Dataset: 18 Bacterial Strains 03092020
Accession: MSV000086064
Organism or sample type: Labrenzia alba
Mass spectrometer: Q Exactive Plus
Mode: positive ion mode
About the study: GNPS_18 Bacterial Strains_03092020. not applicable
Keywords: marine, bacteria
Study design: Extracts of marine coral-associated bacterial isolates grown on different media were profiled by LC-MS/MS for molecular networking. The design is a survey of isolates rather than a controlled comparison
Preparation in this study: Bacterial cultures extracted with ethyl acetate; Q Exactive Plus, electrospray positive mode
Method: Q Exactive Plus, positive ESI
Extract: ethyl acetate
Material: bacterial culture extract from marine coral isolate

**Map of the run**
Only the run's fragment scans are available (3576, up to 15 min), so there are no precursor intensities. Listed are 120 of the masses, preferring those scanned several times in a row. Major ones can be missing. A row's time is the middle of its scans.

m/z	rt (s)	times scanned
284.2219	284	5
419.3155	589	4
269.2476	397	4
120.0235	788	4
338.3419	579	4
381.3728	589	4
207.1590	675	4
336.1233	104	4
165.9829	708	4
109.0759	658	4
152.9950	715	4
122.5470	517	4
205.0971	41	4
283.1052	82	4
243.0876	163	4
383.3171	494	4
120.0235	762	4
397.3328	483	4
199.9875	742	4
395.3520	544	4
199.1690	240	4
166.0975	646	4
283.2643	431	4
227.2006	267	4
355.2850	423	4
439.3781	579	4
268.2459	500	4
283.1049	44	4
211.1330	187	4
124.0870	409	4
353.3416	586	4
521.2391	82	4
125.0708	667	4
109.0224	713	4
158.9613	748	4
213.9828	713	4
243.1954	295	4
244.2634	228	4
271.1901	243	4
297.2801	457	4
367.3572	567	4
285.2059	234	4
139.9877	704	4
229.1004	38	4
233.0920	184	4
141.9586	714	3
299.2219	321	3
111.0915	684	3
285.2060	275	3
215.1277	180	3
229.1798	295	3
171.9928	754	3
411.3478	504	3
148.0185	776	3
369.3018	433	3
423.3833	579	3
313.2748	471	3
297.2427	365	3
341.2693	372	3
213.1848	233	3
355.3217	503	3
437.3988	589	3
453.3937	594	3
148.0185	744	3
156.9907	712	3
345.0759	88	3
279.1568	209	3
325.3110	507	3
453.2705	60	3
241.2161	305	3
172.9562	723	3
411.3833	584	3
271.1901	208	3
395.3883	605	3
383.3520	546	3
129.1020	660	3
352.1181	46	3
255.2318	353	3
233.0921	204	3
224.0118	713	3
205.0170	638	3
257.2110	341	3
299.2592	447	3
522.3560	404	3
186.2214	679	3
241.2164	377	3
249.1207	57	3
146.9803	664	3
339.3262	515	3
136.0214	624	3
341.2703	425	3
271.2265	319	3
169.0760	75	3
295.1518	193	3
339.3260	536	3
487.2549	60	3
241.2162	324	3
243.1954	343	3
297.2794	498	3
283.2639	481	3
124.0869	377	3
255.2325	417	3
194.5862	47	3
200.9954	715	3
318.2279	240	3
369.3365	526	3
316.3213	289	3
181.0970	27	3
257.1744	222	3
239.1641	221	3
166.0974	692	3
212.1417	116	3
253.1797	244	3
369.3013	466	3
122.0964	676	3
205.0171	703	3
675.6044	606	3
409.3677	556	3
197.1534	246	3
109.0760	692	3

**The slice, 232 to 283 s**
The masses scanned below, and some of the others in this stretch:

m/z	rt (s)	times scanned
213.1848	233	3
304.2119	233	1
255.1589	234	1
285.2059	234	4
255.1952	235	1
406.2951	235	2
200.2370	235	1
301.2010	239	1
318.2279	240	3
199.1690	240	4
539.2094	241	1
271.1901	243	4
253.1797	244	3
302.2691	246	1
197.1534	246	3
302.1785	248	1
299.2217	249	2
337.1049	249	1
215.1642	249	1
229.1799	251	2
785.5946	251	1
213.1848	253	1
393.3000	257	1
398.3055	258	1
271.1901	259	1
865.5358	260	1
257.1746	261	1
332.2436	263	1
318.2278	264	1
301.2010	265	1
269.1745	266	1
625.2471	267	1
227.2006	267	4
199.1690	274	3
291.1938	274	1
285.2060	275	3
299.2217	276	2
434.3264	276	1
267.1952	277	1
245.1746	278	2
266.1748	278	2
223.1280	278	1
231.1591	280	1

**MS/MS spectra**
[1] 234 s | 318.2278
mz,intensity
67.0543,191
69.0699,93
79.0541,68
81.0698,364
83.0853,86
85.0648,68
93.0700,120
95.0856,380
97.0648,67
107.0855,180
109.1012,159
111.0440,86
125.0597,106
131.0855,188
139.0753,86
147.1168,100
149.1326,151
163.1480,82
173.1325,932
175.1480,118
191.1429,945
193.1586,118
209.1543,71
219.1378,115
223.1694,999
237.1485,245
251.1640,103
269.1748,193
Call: Assigned product ions: 237.1485 C14H21O3+, 223.1694 C14H23O2+, 191.1429 C13H19O+, 173.1325 C13H17+, 95.0856 C7H11+, 81.0698 C6H9+. Likely formula C16H28O5 ([M+NH4]+, ion C16H32NO5+).

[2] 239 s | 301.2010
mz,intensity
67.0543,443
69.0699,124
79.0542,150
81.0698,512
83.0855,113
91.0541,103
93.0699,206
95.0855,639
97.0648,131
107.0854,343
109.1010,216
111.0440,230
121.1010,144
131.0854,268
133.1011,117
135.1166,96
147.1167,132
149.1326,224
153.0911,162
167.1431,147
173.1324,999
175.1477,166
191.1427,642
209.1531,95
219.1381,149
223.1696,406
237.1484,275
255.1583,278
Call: Comes out with scan 1, and together they fit one molecule, C16H28O5, as [M+NH4]+ there and [M+H]+ here. That would make the ion C16H29O5+.

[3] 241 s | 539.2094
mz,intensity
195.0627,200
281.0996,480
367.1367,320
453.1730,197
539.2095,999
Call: Composition C24H36NaO12+; not identified further.

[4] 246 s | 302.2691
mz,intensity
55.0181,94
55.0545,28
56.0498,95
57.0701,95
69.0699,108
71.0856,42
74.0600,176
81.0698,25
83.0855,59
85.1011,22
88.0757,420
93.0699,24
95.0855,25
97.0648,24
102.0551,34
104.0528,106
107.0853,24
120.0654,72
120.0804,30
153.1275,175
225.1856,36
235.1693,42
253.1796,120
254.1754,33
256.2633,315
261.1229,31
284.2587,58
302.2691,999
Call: Likely formula C17H35NO3 ([M+H]+, ion C17H36NO3+). Class: Carboxylic acids and derivatives.
Ranked candidates for C17H35NO3 [M+H]+: CCCCCCCCCCCCCNC(C(=O)O)C(C)O 0.10; not listed 0.90

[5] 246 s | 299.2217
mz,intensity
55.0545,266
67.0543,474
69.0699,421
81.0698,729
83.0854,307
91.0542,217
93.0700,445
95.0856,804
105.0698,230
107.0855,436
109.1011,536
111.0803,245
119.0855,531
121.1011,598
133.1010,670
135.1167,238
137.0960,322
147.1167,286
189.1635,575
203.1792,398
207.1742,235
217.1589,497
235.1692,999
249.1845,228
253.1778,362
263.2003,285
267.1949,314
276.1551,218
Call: Likely formula C17H30O4 ([M+H]+, ion C17H31O4+).

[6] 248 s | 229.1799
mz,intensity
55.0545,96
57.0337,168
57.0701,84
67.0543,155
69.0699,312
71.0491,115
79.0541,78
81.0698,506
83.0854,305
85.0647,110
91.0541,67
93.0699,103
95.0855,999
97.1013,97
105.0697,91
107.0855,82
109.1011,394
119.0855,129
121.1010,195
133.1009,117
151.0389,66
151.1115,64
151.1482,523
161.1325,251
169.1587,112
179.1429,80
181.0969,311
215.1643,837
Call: Likely formula C13H24O3 ([M+H]+, ion C13H25O3+).

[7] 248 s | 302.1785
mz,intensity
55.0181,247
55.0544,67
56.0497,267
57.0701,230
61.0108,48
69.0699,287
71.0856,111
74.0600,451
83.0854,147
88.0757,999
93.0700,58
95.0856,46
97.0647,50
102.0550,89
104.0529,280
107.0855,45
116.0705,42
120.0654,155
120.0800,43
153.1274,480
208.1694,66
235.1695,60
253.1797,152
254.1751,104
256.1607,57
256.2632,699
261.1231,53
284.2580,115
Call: Fragments: 153.1274 C10H17O+, 88.0757 C4H10NO+. Best ion formula, uncertain: C15H28NO3S+.

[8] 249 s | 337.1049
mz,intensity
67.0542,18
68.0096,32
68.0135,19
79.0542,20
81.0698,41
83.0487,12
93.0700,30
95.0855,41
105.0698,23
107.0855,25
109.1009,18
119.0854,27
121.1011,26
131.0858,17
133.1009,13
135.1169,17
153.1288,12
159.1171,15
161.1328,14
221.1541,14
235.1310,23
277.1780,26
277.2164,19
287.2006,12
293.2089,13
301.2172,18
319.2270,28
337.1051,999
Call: Best ion formula, uncertain: C18H18NaO5+. This spectrum alone may not be enough to confirm it.

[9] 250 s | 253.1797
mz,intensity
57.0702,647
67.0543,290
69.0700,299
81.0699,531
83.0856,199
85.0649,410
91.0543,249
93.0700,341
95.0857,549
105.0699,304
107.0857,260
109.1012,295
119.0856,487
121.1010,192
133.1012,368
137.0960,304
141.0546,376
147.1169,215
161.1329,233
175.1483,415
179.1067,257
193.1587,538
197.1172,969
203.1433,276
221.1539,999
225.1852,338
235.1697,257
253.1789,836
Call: Fragment formulas: 221.1539 C14H21O2+, 197.1172 C11H17O3+. Composition C15H25O3+; not identified further.

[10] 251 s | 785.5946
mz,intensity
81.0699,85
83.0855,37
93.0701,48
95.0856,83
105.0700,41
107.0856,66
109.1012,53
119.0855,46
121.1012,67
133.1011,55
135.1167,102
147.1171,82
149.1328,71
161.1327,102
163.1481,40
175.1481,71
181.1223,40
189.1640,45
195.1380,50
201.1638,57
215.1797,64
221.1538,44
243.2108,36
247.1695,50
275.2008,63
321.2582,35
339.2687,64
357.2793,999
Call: Fragment formulas: 357.2793 C24H37O2+, 161.1327 C12H17+, 147.1171 C11H15+, 135.1167 C10H15+, 95.0856 C7H11+, 81.0699 C6H9+. Composition C48H81O8+; not identified further.

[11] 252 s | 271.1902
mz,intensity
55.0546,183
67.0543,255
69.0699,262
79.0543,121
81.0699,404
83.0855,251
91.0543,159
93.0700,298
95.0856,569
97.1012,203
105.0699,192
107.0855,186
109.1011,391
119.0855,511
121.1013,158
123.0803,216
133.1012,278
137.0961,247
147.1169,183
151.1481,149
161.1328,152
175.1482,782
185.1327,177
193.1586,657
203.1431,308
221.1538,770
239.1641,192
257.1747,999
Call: A weak lead: FA 14:2;O2 methyl ester, C15H26O4, [M+H]+.

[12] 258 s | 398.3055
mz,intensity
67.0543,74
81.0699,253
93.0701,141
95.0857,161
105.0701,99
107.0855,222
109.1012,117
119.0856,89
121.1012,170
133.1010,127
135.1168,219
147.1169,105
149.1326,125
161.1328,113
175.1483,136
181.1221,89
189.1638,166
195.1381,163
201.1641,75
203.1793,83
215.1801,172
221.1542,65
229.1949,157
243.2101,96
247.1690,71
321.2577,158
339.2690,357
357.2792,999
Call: Best ion formula, uncertain: C26H40NO2+.

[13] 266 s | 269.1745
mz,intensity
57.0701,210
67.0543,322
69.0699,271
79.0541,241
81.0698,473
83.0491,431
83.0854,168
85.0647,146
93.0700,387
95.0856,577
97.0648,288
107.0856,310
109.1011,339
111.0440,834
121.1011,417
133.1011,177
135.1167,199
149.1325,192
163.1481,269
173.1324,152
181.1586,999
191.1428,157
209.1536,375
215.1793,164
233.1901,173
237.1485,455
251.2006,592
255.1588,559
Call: Assigned product ions: 181.1586 C12H21O+, 111.0440 C6H7O2+. Composition C15H25O4+; not identified further.

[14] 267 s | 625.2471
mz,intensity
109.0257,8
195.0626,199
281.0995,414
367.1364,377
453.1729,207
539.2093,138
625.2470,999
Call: Fragment formulas: 453.1729 C20H30NaO10+, 367.1364 C16H24NaO8+, 281.0995 C12H18NaO6+. Tentatively CC1CC(=O)OC(C)CC(=O)OC(C)CC(=O)OC(C)CC(=O)OC(C)CC(=O)OC(C)CC(=O)OC(C)CC(=O)O1 (C28H42O14, [M+Na]+).
Ranked candidates for C28H42O14 [M+Na]+: CC1CC(=O)OC(C)CC(=O)OC(C)CC(=O)OC(C)CC(=O)OC(C)CC(=O)OC(C)CC(=O)OC(C)CC(=O)O1 0.59; CCC1OC(=O)C(CC)OC(=O)C(CC)OC(=O)C(CC)OC(=O)C(CC)OC(=O)C(CC)OC(=O)C(CC)OC1=O 0.06; not listed 0.35

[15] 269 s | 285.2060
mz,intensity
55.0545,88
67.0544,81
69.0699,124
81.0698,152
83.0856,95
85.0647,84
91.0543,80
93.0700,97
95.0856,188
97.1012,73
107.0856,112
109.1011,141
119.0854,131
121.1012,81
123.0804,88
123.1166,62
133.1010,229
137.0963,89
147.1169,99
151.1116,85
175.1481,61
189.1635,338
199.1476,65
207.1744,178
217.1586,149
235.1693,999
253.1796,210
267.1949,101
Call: Likely formula C16H28O4 ([M+H]+, ion C16H29O4+).

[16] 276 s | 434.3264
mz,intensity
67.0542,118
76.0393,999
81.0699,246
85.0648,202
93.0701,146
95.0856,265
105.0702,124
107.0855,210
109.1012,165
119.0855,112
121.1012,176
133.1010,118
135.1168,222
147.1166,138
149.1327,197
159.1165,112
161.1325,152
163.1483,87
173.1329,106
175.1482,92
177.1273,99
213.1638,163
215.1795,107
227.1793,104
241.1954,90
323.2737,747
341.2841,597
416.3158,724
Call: Neutral losses: H2O (water) to 416.3158. [M+H]+, C26H43NO4, CC(CCC(=O)NCC(=O)O)C1CCC2C3CCC4CC(O)CCC4(C)C3CCC12C, Glycolithocholic acid [level 2] A positional isomer or stereoisomer could give the same spectrum.

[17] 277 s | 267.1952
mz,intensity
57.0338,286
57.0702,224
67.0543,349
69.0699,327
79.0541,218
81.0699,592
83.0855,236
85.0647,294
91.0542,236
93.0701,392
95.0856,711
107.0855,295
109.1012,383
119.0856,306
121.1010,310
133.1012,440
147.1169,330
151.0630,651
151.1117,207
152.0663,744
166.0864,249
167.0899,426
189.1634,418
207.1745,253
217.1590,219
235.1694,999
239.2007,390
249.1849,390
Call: Appears at about the same time as scan 15, and the two masses fit one molecule, C16H28O4, as [M+H]+ there and [M+H-H2O]+ here. So this ion is probably C16H27O3+.
Ranked candidates for C16H26O3 [M+H]+: COC(=O)C=C(C)CCC=C(C)CCC1OC1(C)C 0.08; not listed 0.92

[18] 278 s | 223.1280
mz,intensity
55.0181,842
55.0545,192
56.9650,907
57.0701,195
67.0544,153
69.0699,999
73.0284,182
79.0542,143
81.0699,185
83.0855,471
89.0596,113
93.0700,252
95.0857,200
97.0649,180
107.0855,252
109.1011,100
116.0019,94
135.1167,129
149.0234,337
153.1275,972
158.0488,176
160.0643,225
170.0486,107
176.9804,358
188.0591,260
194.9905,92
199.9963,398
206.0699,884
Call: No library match. No formula scored well. Small ions: 107.0855 C8H11+, 95.0857 C7H11+, 93.0700 C7H9+, 83.0855 C6H11+, 69.0699 C5H9+.

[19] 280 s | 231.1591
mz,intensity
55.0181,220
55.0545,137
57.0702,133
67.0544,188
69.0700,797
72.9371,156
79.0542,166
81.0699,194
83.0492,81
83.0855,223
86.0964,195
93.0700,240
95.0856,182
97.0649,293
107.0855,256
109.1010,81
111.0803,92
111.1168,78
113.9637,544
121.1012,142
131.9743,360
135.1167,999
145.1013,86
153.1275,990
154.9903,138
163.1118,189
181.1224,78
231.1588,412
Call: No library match. No formula scored well. Small ions: 153.1275 C10H17O+, 97.0649 C6H9O+, 83.0855 C6H11+, 69.0700 C5H9+, 55.0181 C3H3O+.

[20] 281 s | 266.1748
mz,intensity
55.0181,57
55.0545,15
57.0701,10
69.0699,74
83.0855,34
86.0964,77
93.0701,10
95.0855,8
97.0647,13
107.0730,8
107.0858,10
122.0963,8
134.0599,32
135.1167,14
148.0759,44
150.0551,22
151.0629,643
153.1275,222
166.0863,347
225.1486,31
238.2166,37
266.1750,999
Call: Likely formula C15H23NO3 ([M+H]+, ion C15H24NO3+).
Ranked candidates for C15H23NO3 [M+H]+: 2-butoxyethyl 4-(dimethylamino)benzoate, CCCCOCCOC(=O)c1ccc(N(C)C)cc1 0.46; 6-hydroxyhexyl 4-(dimethylamino)benzoate, CN(C)c1ccc(C(=O)OCCCCCCO)cc1 0.23; not listed 0.31

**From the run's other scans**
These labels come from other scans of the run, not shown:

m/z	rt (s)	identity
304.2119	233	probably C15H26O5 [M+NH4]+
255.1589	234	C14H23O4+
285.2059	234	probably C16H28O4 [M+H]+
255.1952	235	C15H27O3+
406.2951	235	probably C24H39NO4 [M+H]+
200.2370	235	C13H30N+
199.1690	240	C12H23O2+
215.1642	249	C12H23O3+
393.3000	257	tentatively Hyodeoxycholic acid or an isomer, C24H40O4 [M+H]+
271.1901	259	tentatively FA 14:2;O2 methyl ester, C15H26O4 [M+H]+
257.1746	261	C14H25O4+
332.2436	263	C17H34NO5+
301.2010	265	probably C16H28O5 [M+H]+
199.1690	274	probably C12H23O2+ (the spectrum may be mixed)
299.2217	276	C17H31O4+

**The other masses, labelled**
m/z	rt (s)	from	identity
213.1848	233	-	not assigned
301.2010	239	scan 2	probably C16H28O5 [M+H]+
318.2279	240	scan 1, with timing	probably [M+NH4]+ of the molecule that gives 301.2010 (C16H28O5)
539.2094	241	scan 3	C24H36NaO12+
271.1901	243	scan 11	tentatively FA 14:2;O2 methyl ester, C15H26O4 [M+H]+
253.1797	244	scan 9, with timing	probably [M+H-H2O]+ of the molecule that gives 271.1901 (tentatively FA 14:2;O2 methyl ester)
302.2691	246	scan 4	probably C17H35NO3 [M+H]+
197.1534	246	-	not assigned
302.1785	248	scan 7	tentatively C15H28NO3S+
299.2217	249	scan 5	probably C17H30O4 [M+H]+
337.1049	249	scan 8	tentatively C18H18NaO5+
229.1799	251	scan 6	probably C13H24O3 [M+H]+
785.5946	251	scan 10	C48H81O8+
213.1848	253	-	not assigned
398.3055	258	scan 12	tentatively C26H40NO2+
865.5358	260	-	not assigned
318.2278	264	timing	probably [M+NH4]+ of the molecule that gives 301.2010 (C16H28O5)
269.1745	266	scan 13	C15H25O4+
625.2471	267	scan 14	tentatively CC1CC(=O)OC(C)CC(=O)OC(C)CC(=O)OC(C)CC(=O)OC(C)CC(=O)OC(C)CC(=O)OC(C)CC(=O)O1, C28H42O14 [M+Na]+, usually a lab contaminant
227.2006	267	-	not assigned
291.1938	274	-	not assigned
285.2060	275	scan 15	probably C16H28O4 [M+H]+
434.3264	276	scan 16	putatively Glycolithocholic acid, C26H43NO4 [M+H]+
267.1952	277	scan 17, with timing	probably [M+H-H2O]+ of the molecule that gives 285.2060 (C16H28O4)
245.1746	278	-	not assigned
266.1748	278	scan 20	probably C15H23NO3 [M+H]+
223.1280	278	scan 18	not assigned
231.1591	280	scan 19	not assigned

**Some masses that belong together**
- At 239 s, 2 masses probably come from one molecule, C16H28O5: 301.2010 [M+H]+ and 318.2279 [M+NH4]+.
- At 243 s, 2 masses probably come from one molecule, tentatively FA 14:2;O2 methyl ester (C15H26O4): 271.1901 [M+H]+ and 253.1797 [M+H-H2O]+.
- At 265 s, 2 masses probably come from one molecule, C16H28O5: 301.2010 [M+H]+ and 318.2278 [M+NH4]+.
- At 275 s, 2 masses probably come from one molecule, C16H28O4: 285.2060 [M+H]+ and 267.1952 [M+H-H2O]+.